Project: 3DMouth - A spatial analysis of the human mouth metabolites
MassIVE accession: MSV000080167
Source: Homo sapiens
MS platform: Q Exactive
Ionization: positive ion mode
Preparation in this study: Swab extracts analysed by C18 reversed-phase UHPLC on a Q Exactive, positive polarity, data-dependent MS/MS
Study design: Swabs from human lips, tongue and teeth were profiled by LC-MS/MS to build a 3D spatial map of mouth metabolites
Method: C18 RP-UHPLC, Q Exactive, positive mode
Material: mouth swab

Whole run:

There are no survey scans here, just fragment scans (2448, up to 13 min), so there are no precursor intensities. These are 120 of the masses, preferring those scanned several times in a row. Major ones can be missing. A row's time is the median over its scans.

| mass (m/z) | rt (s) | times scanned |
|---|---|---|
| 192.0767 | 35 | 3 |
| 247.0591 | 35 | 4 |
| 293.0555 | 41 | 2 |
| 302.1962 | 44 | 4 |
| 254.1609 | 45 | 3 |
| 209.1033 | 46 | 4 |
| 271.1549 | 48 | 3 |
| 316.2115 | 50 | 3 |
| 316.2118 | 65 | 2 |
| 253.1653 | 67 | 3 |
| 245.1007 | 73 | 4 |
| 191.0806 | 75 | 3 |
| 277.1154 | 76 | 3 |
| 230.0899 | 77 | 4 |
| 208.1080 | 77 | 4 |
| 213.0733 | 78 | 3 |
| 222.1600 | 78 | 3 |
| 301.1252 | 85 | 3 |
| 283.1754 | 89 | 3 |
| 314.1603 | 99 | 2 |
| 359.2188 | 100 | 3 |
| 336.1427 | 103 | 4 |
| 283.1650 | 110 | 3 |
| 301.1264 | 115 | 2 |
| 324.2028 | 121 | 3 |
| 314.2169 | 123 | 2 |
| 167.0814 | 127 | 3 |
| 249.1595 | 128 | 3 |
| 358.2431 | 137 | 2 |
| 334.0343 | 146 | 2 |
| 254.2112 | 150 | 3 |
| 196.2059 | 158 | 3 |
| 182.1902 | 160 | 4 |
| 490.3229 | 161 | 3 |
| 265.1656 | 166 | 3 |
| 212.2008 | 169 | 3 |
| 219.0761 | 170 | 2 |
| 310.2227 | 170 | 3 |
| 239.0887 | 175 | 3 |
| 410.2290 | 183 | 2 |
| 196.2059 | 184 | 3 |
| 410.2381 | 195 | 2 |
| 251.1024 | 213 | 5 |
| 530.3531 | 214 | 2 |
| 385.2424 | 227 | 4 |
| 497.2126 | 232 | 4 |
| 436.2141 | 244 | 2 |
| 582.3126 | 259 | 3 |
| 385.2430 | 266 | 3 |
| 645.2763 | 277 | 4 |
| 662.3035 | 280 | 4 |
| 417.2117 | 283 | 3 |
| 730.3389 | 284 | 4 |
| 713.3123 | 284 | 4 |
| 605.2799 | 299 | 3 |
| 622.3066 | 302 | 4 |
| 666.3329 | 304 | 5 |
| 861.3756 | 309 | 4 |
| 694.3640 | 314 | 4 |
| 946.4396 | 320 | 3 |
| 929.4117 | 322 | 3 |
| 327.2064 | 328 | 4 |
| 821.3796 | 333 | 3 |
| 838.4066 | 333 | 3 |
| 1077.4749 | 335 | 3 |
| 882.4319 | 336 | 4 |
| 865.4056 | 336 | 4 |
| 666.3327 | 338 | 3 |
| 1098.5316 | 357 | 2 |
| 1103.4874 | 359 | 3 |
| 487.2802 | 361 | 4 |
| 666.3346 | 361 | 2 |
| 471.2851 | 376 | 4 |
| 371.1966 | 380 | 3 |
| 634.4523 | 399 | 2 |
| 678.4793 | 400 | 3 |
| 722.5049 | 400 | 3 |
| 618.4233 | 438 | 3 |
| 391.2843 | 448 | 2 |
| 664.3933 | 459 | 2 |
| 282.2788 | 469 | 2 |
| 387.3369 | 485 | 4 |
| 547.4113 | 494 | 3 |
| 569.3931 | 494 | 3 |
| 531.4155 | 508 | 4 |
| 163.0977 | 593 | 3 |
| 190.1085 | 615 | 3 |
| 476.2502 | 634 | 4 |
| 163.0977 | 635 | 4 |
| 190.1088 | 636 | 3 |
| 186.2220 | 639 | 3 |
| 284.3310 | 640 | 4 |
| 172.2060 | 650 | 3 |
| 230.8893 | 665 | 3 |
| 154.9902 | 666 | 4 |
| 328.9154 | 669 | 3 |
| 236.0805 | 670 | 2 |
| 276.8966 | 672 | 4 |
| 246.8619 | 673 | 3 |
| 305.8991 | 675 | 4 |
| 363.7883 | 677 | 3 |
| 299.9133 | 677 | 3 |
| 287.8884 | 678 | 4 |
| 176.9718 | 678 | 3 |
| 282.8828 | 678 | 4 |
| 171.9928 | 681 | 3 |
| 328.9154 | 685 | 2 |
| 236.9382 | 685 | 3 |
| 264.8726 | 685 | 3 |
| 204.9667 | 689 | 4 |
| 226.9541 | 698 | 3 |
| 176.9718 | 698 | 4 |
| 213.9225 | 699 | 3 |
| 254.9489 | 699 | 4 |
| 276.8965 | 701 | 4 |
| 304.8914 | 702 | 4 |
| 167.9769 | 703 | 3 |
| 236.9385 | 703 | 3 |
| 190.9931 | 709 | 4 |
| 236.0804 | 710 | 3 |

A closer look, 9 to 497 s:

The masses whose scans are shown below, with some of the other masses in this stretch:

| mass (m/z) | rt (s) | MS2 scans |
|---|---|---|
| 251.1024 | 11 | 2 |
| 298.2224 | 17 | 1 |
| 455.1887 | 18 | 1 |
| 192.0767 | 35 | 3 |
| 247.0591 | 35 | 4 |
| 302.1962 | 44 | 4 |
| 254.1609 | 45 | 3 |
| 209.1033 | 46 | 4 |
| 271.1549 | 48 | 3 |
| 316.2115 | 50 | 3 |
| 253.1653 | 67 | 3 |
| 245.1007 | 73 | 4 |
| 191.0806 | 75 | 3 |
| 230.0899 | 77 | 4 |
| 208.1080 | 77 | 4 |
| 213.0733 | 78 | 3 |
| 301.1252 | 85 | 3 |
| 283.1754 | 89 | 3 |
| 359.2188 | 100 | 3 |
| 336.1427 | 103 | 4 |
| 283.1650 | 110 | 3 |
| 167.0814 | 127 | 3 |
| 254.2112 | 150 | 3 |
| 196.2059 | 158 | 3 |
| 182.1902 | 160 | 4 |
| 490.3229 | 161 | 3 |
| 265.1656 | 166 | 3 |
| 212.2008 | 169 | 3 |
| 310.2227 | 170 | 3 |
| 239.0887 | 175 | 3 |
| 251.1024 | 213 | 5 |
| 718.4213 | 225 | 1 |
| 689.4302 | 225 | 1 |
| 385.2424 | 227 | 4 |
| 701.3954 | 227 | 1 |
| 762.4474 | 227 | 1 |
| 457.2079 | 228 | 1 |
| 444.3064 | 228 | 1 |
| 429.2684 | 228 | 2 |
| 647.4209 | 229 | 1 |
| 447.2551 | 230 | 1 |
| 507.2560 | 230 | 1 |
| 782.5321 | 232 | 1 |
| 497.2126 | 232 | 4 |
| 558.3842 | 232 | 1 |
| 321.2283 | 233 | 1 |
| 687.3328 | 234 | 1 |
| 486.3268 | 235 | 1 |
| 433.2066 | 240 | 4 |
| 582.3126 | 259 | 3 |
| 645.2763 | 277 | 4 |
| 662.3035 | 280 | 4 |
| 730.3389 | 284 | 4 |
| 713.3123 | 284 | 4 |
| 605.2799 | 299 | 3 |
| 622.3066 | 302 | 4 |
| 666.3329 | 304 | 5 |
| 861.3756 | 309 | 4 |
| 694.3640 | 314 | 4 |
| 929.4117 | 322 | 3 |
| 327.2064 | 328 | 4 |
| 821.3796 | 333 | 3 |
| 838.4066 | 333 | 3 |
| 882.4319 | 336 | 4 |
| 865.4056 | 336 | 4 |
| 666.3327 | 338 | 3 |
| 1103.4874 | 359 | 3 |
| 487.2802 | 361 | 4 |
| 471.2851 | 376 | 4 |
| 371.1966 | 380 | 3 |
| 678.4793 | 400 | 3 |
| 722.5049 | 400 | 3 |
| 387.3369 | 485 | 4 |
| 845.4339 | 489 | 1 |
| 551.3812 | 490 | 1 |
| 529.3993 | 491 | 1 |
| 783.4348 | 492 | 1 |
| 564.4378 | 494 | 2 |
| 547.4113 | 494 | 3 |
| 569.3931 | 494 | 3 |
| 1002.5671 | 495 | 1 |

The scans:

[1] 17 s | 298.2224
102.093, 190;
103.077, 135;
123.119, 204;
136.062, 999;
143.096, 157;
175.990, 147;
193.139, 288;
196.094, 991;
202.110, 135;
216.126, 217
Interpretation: Ion formula probably C13H32NO6+. This scan alone may not settle the call.
Peak assignments: 103.077 C5H11O2+ | 123.119 C9H15+

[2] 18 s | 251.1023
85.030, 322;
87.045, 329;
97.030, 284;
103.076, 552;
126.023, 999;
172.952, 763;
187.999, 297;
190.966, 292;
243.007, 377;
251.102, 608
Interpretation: Small ions: 87.045 C4H7O2+, 85.030 C4H5O2+. No formula scored well. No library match.

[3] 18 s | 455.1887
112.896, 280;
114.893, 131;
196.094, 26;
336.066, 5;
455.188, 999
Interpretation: The ion is C20H32NaO10+. This ion alone may not settle the call.

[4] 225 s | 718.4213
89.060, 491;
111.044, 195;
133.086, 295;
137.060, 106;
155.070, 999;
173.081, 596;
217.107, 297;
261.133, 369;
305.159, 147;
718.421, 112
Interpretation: Likely formula C32H60O16 ([M+NH4]+, ion C32H64NO16+).
Peak assignments: 89.060 C4H9O2+ | 111.044 C6H7O2+ | 137.060 C8H9O2+ | 217.107 C10H17O5+ | 261.133 C12H21O6+ | 305.159 C14H25O7+ | 718.421 C32H64NO16+ precursor

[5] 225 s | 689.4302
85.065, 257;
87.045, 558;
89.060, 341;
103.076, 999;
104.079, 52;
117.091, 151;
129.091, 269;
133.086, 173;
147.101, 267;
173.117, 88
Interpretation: Likely formula C32H64O15 ([M+H]+, ion C32H65O15+).
Peak assignments: 85.065 C5H9O+ | 87.045 C4H7O2+ | 89.060 C4H9O2+ | 103.076 C5H11O2+ | 117.091 C6H13O2+ | 129.091 C7H13O2+ | 147.101 C7H15O3+ | 173.117 C9H17O3+
Ranked candidates for C32H64O15 [M+H]+: C=CCOCCOCCOCCOCCOCCOCCOCCOCCOCCOCCOCCOCCOCCOCCOC: 0.44 | C=COCCCOCCOCCOCCOCCOCCOCCOCCOCCOCCOCCOCCOCCOCCOC: 0.03 | COCCOCCOCCOCCOCCOCCOCCOCCOCCOCCOCCOCCOCCOC1CCCCO1 (in silico): 0.03 | none of these: 0.50

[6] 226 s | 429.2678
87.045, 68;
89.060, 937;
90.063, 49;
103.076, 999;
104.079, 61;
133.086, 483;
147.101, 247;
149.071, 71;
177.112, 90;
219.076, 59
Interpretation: Likely nonaethylene glycol monomethyl ether, COCCOCCOCCOCCOCCOCCOCCOCCOCCO (C19H40O10, [M+H]+). Class: Organooxygen compounds.
Peak assignments: 87.045 C4H7O2+ | 89.060 C4H9O2+ | 103.076 C5H11O2+ (*CCOCCOC) | 147.101 C7H15O3+ (*CCOCCOCCOC) | 177.112 C8H17O4+
Ranked candidates for C19H40O10 [M+H]+: nonaethylene glycol monomethyl ether, COCCOCCOCCOCCOCCOCCOCCOCCOCCO: 0.76 | none of these: 0.24

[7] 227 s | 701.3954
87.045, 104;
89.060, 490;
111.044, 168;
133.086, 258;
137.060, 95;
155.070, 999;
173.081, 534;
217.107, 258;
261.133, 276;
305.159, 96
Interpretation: Elutes with scan 4, and the two masses fit one molecule, C32H60O16, as [M+NH4]+ there and [M+H]+ here. The ion is then C32H61O16+.
Peak assignments: 87.045 C4H7O2+ | 89.060 C4H9O2+ | 111.044 C6H7O2+ | 137.060 C8H9O2+ | 217.107 C10H17O5+ | 261.133 C12H21O6+ | 305.159 C14H25O7+

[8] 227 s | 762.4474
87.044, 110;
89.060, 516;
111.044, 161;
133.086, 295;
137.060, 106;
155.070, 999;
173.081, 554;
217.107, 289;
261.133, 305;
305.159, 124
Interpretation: Small ions: 89.060 C4H9O2+, 87.044 C4H7O2+. Commonly read as 89.060 (polyethylene glycol unit), though other structures fit. No formula scored well. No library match.

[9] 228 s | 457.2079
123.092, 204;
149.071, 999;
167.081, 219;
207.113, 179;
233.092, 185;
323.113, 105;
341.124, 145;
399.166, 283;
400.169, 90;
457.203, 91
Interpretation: The ion is C20H34NaO10+. This ion alone may not settle the call. Much of the strong signal is not assigned to this ion.

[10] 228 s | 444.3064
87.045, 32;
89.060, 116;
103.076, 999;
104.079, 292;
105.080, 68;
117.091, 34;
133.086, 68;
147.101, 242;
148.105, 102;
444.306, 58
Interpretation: Likely formula C20H40O9 ([M+NH4]+, ion C20H44NO9+). The selected precursor is its M+2 isotope peak.

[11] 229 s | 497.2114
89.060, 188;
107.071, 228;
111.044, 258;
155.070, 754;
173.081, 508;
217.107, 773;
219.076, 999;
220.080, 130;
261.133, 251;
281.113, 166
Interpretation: Probably not a sample metabolite as such: magnesium adduct ion, MgC17H37N4O9S+.

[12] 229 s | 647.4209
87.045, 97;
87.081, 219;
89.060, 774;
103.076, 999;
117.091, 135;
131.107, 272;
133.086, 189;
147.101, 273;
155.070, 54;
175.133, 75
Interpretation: Ion formula probably C30H63O14+.
Peak assignments: 87.045 C4H7O2+ | 87.081 C5H11O+ | 89.060 C4H9O2+ | 103.076 C5H11O2+ | 117.091 C6H13O2+ | 131.107 C7H15O2+ | 147.101 C7H15O3+ | 175.133 C9H19O3+
Ranked candidates for C30H62O14 [M+H]+: CCCOCCOCCOCCOCCOCCOCCOCCOCCOCCOCCOCCOCCOCCOC: 0.08 | COCCOCCOCCOCCOCCOCCOCCOCCOCCOCCOCCOCCOCCOC(C)C (in silico): 0.04 | none of these: 0.88

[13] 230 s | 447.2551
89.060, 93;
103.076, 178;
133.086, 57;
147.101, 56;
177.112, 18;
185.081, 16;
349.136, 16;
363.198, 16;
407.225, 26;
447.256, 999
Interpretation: Likely formula C20H40O9 ([M+Na]+, ion C20H40NaO9+).
Peak assignments: 89.060 C4H9O2+ | 103.076 C5H11O2+ | 147.101 C7H15O3+ | 177.112 C8H17O4+ | 363.198 C15H32NaO8+ loss of C5H8O | 447.256 C20H40NaO9+ precursor

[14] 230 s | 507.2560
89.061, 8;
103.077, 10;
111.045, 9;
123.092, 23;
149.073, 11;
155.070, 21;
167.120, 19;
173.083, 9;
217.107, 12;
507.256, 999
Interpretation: Likely formula C22H44O10 ([M+K]+, ion C22H44KO10+). This ion alone may not settle the call.
Peak assignments: 89.061 C4H9O2+ | 103.077 C5H11O2+ | 111.045 C6H7O2+ | 149.073 C8H14K+ | 167.120 C9H20K+ | 217.107 C10H17O5+ | 507.256 C22H44KO10+ precursor

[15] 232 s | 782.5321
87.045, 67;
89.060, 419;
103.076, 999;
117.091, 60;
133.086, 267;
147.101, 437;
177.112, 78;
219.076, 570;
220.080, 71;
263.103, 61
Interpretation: Small ions: 89.060 C4H9O2+, 87.045 C4H7O2+. Commonly read as 89.060 (polyethylene glycol unit), though other structures fit. No formula scored well. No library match.

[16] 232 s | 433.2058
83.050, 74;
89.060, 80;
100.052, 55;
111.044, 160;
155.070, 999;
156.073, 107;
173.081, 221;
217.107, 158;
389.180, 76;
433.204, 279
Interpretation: [M+H]+ of C20H32O10; best candidate, uncertain: 1,4,7,14,17,20-hexaoxacyclohexacosane-8,13,21,26-tetrone, O=C1CCCCC(=O)OCCOCCOC(=O)CCCCC(=O)OCCOCCO1. Class: Carboxylic acids and derivatives.
Peak assignments: 83.050 C5H7O+ | 89.060 C4H9O2+ | 111.044 C6H7O2+ | 217.107 C10H17O5+ | 389.180 C18H29O9+ loss of C2H4O | 433.204 C20H33O10+ precursor
Ranked candidates for C20H32O10 [M+H]+: 1,4,7,14,17,20-hexaoxacyclohexacosane-8,13,21,26-tetrone, O=C1CCCCC(=O)OCCOCCOC(=O)CCCCC(=O)OCCOCCO1: 0.66 | none of these: 0.34

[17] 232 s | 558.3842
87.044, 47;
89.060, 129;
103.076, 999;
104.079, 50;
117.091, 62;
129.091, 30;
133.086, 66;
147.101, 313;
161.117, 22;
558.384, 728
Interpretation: Likely formula C26H52O11 ([M+NH4]+, ion C26H56NO11+).
Peak assignments: 87.044 C4H7O2+ | 89.060 C4H9O2+ | 103.076 C5H11O2+ | 117.091 C6H13O2+ | 147.101 C7H15O3+ | 558.384 C26H56NO11+ precursor
Ranked candidates: COCCOCCOCCOCCOCCOCCOCCOCCOCCCCC(=O)OC(C)(C)C as [M+NH4]+ (in silico): 0.08 | CCCNCCOCCOCCOCCOCCOCCOCCOCCOCCOCCOCCOC as [M+H]+: 0.07 | COCCOCCOCCOCCOCCOCCOCCOCCOC(C)C(=O)OC(C)CC(C)C as [M+NH4]+: 0.03 | none of these: 0.82

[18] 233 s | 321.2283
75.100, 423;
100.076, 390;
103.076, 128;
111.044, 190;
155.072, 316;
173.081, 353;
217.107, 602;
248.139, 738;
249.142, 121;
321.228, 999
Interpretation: Tentatively CCN(CC)C(=O)Nc1ccc(C)c(NC(=O)N(CC)CC)c1 or a related isomer (C17H28N4O2, [M+H]+).
Peak assignments: 100.076 C5H10NO+ | 103.076 C5H11O2+ | 111.044 C6H7O2+ | 248.139 C13H18N3O2+ loss of C4H11N | 321.228 C17H29N4O2+ precursor
Ranked candidates for C17H28N4O2 [M+H]+: CCN(CC)C(=O)Nc1ccc(C)c(NC(=O)N(CC)CC)c1: 0.31 | CCN(CC)C(=O)Nc1cccc(NC(=O)N(CC)CC)c1C: 0.04 | none of these: 0.65

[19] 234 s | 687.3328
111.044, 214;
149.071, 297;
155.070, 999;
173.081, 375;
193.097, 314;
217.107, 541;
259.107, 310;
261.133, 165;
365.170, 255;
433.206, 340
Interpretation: Ion formula probably C32H51N2O14+.
Peak assignments: 111.044 C6H7O2+ | 149.071 C8H9N2O+ | 193.097 C10H13N2O2+ | 217.107 C10H17O5+ | 259.107 C14H15N2O3+ | 261.133 C12H21O6+

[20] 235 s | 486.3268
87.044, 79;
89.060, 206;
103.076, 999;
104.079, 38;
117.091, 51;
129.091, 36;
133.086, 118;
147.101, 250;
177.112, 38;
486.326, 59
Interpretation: Appears at about the same time as scan 14, and together they fit one molecule, C22H44O10, as [M+K]+ there and [M+NH4]+ here. [M+NH4]+ of C22H44O10; best candidate, uncertain: C=CCOCCOCCOCCOCCOCCOCCOCCOCCOCCOC. Class: Organooxygen compounds.
Peak assignments: 87.044 C4H7O2+ | 89.060 C4H9O2+ | 103.076 C5H11O2+ | 117.091 C6H13O2+ | 147.101 C7H15O3+ | 486.326 C22H48NO10+ precursor
Ranked candidates for C22H44O10 [M+NH4]+: C=CCOCCOCCOCCOCCOCCOCCOCCOCCOCCOC: 0.60 | none of these: 0.40

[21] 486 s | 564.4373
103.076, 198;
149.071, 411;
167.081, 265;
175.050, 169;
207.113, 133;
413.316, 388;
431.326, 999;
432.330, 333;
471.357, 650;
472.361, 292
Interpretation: Ion formula probably C32H58N3O5+. This ion alone may not settle the call.
Peak assignments: 103.076 C5H11O2+ | 149.071 C8H9N2O+ | 167.081 C8H11N2O2+ | 175.050 C9H7N2O2+ | 207.113 C11H15N2O2+ | 431.326 C26H43N2O3+ | 471.357 C29H47N2O3+

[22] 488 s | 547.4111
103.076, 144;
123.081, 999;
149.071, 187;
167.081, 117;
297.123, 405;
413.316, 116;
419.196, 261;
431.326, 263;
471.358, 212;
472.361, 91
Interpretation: Ion formula probably C32H55N2O5+. This scan alone may not settle the call.
Peak assignments: 103.076 C5H11O2+ | 123.081 C8H11O+ | 149.071 C8H9N2O+ | 167.081 C8H11N2O2+ | 413.316 C26H41N2O2+ | 431.326 C26H43N2O3+ | 471.358 C29H47N2O3+ loss of C3H8O2

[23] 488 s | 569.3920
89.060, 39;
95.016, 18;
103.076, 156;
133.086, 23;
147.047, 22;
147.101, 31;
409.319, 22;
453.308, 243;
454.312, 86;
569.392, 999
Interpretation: Ion formula probably C32H54N2NaO5+. This ion alone may not settle the call.
Peak assignments: 103.076 C5H11O2+ | 147.101 C7H15O3+ | 453.308 C26H42N2NaO3+ | 569.392 C32H54N2NaO5+ precursor

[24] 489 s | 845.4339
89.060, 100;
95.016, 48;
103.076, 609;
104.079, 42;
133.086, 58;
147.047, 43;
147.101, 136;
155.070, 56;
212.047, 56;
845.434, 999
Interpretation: Small ions: 89.060 C4H9O2+. Commonly read as 89.060 (polyethylene glycol unit), though other structures fit. No formula scored well. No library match.

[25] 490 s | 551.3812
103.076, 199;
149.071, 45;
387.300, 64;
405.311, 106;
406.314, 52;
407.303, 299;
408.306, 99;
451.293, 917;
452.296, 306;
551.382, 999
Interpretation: Ion formula probably C32H52N2NaO4+. This ion alone may not settle the call.
Peak assignments: 103.076 C5H11O2+ | 451.293 C26H40N2NaO3+ | 551.382 C32H52N2NaO4+ precursor

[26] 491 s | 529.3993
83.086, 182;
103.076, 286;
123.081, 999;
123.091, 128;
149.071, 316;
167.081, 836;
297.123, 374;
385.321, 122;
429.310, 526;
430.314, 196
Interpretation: Ion formula probably C32H53N2O4+.
Peak assignments: 83.086 C6H11+ | 103.076 C5H11O2+ | 123.081 C8H11O+ | 123.091 C7H11N2+ | 149.071 C8H9N2O+ | 167.081 C8H11N2O2+ | 429.310 C26H41N2O3+

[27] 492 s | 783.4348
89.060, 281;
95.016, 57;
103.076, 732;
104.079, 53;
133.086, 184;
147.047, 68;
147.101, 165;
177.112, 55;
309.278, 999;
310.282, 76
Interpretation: Small ions: 89.060 C4H9O2+. Commonly read as 89.060 (polyethylene glycol unit), though other structures fit. No formula scored well. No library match.

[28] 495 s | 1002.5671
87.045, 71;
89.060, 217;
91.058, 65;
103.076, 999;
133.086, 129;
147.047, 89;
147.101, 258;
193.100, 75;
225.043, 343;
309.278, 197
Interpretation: Small ions: 89.060 C4H9O2+, 87.045 C4H7O2+. Commonly read as 89.060 (polyethylene glycol unit), though other structures fit. No formula scored well. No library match.

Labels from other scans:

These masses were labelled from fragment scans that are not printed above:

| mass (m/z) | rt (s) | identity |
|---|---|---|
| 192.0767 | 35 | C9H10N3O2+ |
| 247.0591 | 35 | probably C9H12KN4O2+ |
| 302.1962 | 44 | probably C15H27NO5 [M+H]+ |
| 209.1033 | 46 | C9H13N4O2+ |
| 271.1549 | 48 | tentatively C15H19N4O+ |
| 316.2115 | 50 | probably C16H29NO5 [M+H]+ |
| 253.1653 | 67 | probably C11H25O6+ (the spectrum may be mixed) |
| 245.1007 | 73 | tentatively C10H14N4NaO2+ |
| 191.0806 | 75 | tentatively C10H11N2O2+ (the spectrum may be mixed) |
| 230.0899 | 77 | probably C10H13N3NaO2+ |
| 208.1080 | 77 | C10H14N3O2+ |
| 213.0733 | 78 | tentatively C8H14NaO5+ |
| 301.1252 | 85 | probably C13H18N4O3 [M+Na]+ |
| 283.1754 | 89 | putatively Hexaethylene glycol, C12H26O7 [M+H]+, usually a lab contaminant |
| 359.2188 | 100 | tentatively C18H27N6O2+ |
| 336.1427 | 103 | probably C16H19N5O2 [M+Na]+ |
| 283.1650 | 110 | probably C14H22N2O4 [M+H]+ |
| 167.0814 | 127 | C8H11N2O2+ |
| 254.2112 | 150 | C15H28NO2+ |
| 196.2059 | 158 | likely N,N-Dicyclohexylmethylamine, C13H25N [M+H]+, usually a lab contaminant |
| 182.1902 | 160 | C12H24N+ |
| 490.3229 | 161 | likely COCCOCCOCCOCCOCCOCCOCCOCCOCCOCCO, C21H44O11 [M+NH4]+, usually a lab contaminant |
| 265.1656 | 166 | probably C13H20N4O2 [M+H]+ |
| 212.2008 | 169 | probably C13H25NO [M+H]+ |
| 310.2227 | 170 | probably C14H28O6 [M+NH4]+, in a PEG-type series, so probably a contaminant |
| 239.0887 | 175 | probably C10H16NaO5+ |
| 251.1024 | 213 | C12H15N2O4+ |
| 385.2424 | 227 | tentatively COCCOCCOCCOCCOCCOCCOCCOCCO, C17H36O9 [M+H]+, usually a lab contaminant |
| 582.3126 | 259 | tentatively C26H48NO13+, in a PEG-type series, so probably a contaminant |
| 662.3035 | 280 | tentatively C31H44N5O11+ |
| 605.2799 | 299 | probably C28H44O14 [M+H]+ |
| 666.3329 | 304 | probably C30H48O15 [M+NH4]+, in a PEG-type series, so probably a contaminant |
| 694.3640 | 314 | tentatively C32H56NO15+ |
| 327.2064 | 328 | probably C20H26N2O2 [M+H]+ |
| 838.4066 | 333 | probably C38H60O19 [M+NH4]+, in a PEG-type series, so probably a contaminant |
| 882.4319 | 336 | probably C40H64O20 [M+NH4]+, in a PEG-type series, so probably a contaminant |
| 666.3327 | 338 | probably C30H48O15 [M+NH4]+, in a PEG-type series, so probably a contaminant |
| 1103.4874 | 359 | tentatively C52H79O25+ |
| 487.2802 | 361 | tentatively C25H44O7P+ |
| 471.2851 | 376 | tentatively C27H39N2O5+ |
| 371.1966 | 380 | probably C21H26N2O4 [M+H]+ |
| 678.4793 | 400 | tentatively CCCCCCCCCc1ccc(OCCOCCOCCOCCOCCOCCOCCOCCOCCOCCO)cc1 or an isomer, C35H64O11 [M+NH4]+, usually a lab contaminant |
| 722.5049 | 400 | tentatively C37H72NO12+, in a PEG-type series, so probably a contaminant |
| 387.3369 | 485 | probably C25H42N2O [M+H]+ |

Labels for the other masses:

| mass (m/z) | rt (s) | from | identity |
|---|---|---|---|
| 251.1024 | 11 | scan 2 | not assigned |
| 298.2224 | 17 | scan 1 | tentatively C13H32NO6+ |
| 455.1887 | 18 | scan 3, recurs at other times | probably C20H32NaO10+ (perhaps background, or a peak's tail) |
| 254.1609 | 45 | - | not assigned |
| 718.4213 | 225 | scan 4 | probably C32H60O16 [M+NH4]+, in a PEG-type series, so probably a contaminant |
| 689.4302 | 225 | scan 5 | probably C32H64O15 [M+H]+, in a PEG-type series, so probably a contaminant |
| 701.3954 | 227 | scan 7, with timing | probably [M+H]+ of the molecule that gives 718.4213 (C32H60O16), in a PEG-type series, so probably a contaminant |
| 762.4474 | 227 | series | likely an ethoxylated polymer, in a series 44.026 Da apart in neutral mass |
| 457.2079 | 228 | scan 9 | probably C20H34NaO10+ (the spectrum may be mixed) |
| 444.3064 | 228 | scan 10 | perhaps an isotope peak of C20H44NO9+ |
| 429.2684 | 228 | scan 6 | likely nonaethylene glycol monomethyl ether, C19H40O10 [M+H]+, usually a lab contaminant |
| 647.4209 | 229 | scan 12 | tentatively C30H63O14+ |
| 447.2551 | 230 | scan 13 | probably C20H40O9 [M+Na]+ |
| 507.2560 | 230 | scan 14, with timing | probably [M+K]+ of the molecule that gives 486.3268 (tentatively C=CCOCCOCCOCCOCCOCCOCCOCCOCCOCCOC), usually a lab contaminant |
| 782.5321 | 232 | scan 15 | not assigned |
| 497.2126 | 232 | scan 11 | probably a magnesium adduct ion |
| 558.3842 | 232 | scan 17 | probably C26H52O11 [M+NH4]+, in a PEG-type series, so probably a contaminant |
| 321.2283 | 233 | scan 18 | tentatively CCN(CC)C(=O)Nc1ccc(C)c(NC(=O)N(CC)CC)c1 or an isomer, C17H28N4O2 [M+H]+ |
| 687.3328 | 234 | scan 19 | tentatively C32H51N2O14+ |
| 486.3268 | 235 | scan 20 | tentatively C=CCOCCOCCOCCOCCOCCOCCOCCOCCOCCOC, C22H44O10 [M+NH4]+, usually a lab contaminant |
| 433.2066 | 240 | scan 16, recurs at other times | tentatively 1,4,7,14,17,20-hexaoxacyclohexacosane-8,13,21,26-tetrone, C20H32O10 [M+H]+, usually a lab contaminant (perhaps background, or a peak's tail) |
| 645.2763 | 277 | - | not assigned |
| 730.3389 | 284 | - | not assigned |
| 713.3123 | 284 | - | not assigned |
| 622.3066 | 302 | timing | probably [M+NH4]+ of the molecule that gives 605.2799 (C28H44O14) |
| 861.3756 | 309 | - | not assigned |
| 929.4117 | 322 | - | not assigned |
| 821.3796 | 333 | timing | probably [M+H]+ of the molecule that gives 838.4066 (C38H60O19), in a PEG-type series, so probably a contaminant |
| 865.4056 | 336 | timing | probably [M+H]+ of the molecule that gives 882.4319 (C40H64O20), in a PEG-type series, so probably a contaminant |
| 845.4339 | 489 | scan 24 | not assigned |
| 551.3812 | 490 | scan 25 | tentatively C32H52N2NaO4+ |
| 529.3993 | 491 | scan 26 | tentatively C32H53N2O4+ |
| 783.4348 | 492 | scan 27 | not assigned |
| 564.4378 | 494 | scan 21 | tentatively C32H58N3O5+ |
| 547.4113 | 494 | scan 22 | tentatively C32H55N2O5+ |
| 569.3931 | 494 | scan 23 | tentatively C32H54N2NaO5+ |
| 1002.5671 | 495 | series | likely an ethoxylated polymer, in a series 44.026 Da apart in neutral mass |

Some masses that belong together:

- At 225 s, 2 masses probably come from one molecule, C32H60O16, in a PEG-type series, so probably a contaminant: 718.4213 [M+NH4]+ and 701.3954 [M+H]+.
- At 235 s, 2 masses probably come from one molecule, tentatively C=CCOCCOCCOCCOCCOCCOCCOCCOCCOCCOC (C22H44O10), usually a lab contaminant: 486.3268 [M+NH4]+ and 507.2560 [M+K]+.
- At 299 s, 2 masses probably come from one molecule, C28H44O14: 605.2799 [M+H]+ and 622.3066 [M+NH4]+.
- At 333 s, 2 masses probably come from one molecule, C38H60O19, in a PEG-type series, so probably a contaminant: 838.4066 [M+NH4]+ and 821.3796 [M+H]+.
- At 336 s, 2 masses probably come from one molecule, C40H64O20, in a PEG-type series, so probably a contaminant: 882.4319 [M+NH4]+ and 865.4056 [M+H]+.